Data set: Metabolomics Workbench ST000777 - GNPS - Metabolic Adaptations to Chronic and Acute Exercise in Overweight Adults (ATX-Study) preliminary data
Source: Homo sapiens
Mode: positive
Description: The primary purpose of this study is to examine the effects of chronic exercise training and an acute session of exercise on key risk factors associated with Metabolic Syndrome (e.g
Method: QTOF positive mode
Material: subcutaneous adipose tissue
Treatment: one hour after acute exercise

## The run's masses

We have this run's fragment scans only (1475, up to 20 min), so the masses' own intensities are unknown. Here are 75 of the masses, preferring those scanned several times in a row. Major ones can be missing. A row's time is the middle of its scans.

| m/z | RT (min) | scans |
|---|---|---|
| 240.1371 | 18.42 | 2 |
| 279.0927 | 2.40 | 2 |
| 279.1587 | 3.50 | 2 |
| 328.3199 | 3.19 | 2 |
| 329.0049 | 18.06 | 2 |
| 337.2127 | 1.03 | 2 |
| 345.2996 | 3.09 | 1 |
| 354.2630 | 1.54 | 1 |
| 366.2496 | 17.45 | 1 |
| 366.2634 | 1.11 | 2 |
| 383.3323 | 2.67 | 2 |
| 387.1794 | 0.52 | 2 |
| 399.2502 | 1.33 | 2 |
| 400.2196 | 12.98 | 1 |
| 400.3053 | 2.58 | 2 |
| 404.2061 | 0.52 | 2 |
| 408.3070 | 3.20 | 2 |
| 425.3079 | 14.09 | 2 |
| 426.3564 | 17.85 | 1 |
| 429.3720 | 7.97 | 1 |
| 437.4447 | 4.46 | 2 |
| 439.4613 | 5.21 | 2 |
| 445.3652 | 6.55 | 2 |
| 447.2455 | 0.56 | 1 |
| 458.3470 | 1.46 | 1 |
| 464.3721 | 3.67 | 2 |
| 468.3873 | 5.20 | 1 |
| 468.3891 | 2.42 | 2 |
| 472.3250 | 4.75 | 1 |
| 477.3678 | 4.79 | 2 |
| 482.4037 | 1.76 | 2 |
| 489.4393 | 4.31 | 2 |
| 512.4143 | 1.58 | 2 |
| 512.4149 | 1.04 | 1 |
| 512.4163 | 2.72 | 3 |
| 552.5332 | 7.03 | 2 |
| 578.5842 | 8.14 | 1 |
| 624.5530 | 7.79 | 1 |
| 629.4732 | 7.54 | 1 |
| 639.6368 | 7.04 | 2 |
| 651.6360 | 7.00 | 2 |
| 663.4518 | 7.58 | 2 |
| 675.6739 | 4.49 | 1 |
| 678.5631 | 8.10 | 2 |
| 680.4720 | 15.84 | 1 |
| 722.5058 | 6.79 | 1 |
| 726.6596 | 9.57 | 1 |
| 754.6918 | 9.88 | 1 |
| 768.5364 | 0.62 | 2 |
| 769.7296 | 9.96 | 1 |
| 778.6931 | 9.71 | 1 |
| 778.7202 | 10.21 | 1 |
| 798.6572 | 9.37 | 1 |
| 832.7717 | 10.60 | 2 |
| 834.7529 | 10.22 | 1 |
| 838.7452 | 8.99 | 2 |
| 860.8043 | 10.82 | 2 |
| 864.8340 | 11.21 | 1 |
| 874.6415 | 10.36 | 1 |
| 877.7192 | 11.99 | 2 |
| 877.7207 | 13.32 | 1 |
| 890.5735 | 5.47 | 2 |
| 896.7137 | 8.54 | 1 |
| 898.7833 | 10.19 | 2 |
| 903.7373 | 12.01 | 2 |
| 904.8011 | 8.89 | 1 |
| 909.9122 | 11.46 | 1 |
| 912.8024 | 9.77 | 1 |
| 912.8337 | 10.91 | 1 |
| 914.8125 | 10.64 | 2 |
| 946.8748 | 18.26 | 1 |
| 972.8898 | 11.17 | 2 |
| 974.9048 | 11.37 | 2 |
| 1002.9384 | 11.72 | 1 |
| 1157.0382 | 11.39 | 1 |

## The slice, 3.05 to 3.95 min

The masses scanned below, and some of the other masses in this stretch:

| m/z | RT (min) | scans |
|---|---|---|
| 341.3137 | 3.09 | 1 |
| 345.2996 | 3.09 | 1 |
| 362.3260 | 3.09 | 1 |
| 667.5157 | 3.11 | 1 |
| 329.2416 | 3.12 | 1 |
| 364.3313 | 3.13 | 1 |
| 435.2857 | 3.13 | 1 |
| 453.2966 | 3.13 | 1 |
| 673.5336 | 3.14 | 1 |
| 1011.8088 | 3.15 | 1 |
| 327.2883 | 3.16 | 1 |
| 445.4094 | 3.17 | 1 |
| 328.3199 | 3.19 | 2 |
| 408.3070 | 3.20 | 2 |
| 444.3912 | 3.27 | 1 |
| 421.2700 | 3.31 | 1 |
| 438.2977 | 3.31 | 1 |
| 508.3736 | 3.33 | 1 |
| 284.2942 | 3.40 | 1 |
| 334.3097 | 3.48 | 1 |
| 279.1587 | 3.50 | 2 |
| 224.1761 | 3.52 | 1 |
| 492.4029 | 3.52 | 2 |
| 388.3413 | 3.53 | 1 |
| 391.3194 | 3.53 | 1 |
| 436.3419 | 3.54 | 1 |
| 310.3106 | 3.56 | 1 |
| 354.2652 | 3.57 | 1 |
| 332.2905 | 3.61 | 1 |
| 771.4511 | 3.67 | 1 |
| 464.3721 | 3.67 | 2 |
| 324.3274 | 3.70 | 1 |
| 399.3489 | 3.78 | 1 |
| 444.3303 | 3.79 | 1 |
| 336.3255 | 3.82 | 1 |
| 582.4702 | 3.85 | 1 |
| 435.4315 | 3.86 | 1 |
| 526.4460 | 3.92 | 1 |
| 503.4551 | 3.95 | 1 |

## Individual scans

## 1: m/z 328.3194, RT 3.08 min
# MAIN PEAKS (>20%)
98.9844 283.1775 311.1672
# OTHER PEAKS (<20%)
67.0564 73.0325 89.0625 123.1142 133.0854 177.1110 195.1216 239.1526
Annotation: Best ion formula, uncertain: C20H42NO2+.

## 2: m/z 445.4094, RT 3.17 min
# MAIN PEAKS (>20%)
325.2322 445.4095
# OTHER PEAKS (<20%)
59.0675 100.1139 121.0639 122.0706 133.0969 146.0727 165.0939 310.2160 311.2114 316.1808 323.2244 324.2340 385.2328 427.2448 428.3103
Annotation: By mass alone: 133.0969 C5H13N2O2+, 122.0706 C6H8N3+. No formula scored well. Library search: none.

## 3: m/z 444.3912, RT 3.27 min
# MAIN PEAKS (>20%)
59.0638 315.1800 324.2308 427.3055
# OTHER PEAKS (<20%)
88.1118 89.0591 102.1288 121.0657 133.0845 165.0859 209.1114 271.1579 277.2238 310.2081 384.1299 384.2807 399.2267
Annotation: By mass alone: 121.0657 C8H9O+, 88.1118 C5H14N+. No formula scored well. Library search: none.

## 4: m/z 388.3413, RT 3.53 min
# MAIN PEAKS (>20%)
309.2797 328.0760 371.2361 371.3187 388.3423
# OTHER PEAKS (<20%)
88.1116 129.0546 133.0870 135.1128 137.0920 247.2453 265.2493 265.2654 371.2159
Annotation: Best ion formula, uncertain: C22H46NO4+.

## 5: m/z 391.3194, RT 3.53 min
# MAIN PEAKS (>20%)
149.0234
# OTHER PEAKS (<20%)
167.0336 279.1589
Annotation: Best ion formula, uncertain: C25H43O3+. This scan alone may not settle the call.

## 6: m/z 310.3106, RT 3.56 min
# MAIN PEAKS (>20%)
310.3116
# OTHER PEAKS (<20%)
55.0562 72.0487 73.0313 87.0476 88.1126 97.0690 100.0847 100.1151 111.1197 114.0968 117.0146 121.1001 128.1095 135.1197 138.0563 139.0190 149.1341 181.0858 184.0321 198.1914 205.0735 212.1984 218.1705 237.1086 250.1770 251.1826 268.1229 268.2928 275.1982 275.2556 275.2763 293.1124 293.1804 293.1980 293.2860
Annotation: Best ion formula, uncertain: C20H40NO+. This scan alone may not settle the call.

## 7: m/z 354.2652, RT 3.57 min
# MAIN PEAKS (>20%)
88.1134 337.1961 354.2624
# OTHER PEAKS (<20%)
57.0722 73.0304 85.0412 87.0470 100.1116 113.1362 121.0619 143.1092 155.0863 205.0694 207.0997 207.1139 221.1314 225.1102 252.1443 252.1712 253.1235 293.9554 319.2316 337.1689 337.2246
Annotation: By mass alone: 100.1116 C6H14N+. No formula scored well. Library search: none.

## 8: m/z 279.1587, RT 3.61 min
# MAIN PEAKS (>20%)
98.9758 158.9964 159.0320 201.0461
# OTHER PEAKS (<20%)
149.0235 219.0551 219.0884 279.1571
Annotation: Reads as calcium adduct ion (CaC10H27N2O4+).

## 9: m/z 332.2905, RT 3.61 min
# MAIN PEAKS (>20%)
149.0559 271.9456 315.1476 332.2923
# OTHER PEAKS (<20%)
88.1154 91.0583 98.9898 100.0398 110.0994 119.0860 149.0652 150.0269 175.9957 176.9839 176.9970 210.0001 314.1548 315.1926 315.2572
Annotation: Best ion formula, uncertain: C20H39NNaO+. Another ion of the same compound would help confirm this.

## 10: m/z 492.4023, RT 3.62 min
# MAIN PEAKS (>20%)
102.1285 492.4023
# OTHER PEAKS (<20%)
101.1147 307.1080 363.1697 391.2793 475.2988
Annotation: Best ion formula, uncertain: C30H54NO4+. This scan alone may not settle the call.

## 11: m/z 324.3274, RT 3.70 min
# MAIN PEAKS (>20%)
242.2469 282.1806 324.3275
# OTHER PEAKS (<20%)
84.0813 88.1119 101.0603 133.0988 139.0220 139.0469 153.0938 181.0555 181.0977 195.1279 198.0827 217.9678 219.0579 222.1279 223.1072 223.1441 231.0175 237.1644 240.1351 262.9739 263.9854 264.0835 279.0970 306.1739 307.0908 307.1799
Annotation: By mass alone: 101.0603 C5H9O2+, 88.1119 C5H14N+, 84.0813 C5H10N+. Often a marker: 84.0813 (lysine or pipecolate immonium); isomers are possible. No formula scored well. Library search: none.

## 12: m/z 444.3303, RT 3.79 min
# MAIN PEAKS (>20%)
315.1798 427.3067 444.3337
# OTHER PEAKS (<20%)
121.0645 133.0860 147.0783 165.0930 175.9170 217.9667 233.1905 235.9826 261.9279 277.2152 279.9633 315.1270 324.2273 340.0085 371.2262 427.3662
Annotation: [M+NH4]+ of C24H42O6; best candidate, uncertain: CC(C)(C)CC(C)(C)c1ccc(OCCOCCOCCOCCOCCO)cc1. Likely class: Benzene and substituted derivatives. This scan alone may not settle the call.
Peaks: 444.3337 = C24H46NO6+ (precursor); 427.3067 = C24H43O6+ loss of NH3; 315.1798 = C16H27O6+ loss of C8H19N; 233.1905 = C16H25O+; 121.0645 = C8H9O+
Candidates for C24H42O6 [M+NH4]+, with the chance of each: CC(C)(C)CC(C)(C)c1ccc(OCCOCCOCCOCCOCCO)cc1, p=0.69; CCCCCC(C)(C)c1ccc(OCCOCCOCCOCCOCCO)cc1, p=0.03; not listed, p=0.28

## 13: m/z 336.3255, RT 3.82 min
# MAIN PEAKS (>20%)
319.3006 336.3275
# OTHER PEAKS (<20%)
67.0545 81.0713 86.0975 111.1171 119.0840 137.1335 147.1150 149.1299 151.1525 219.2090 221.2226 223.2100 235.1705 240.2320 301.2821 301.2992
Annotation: Best ion formula, uncertain: C22H42NO+.
Peaks: 336.3275 = C22H42NO+ (precursor); 319.3006 = C22H39O+ loss of NH3; 240.2320 = C15H30NO+ loss of C7H12; 137.1335 = C10H17+ loss of C12H25NO; 111.1171 = C8H15+; 67.0545 = C5H7+

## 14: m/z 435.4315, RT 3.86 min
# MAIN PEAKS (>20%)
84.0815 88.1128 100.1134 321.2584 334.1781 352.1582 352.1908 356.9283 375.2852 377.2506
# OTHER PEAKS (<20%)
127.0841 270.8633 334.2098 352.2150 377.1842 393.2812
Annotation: By mass alone: 88.1128 C5H14N+, 84.0815 C5H10N+. Often a marker: 84.0815 (lysine or pipecolate immonium); isomers are possible. No formula scored well. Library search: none.

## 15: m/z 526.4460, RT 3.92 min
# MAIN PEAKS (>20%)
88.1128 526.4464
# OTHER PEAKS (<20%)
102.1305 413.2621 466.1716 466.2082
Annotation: By mass alone: 88.1128 C5H14N+. Tentative formulas, best first: C31H60NO5+ 0.39. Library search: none.

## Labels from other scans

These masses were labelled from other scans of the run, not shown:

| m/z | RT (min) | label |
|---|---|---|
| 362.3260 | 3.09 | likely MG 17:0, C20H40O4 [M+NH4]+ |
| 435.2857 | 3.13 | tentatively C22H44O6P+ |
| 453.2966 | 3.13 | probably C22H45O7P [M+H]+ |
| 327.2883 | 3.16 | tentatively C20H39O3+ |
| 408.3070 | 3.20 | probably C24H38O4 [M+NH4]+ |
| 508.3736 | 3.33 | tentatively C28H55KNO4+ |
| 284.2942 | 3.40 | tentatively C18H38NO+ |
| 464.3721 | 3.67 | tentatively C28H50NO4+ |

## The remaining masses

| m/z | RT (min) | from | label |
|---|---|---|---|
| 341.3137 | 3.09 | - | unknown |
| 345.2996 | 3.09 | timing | probably [M+H]+ of the molecule that gives 362.3260 (likely MG 17:0) |
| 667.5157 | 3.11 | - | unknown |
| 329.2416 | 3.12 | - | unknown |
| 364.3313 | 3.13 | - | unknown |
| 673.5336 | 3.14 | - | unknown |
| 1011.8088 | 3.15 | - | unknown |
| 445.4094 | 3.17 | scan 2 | unknown |
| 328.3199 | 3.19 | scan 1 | tentatively C20H42NO2+ |
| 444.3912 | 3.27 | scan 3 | unknown |
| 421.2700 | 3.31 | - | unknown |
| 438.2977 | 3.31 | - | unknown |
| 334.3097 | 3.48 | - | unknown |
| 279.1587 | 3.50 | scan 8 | probably a calcium adduct ion |
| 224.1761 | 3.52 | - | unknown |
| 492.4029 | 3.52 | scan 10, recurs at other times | tentatively C30H54NO4+ (perhaps background, or a peak's tail) |
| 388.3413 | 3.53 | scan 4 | tentatively C22H46NO4+ |
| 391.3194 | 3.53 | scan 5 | tentatively C25H43O3+ |
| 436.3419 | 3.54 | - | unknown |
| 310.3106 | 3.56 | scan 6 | tentatively C20H40NO+ |
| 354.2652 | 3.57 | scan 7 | unknown |
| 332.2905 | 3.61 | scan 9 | tentatively C20H39NNaO+ |
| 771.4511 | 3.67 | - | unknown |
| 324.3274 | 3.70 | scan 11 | unknown |
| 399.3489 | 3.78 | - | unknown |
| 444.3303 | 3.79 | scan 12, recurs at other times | tentatively CC(C)(C)CC(C)(C)c1ccc(OCCOCCOCCOCCOCCO)cc1, C24H42O6 [M+NH4]+, usually a lab contaminant (perhaps background, or a peak's tail) |
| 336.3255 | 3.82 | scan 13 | tentatively C22H42NO+ |
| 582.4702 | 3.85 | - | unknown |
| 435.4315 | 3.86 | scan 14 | unknown |
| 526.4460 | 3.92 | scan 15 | unknown |
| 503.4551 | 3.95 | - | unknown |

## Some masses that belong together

- At 3.09 min, 2 masses probably come from one molecule, likely MG 17:0 (C20H40O4): 362.3260 [M+NH4]+ and 345.2996 [M+H]+.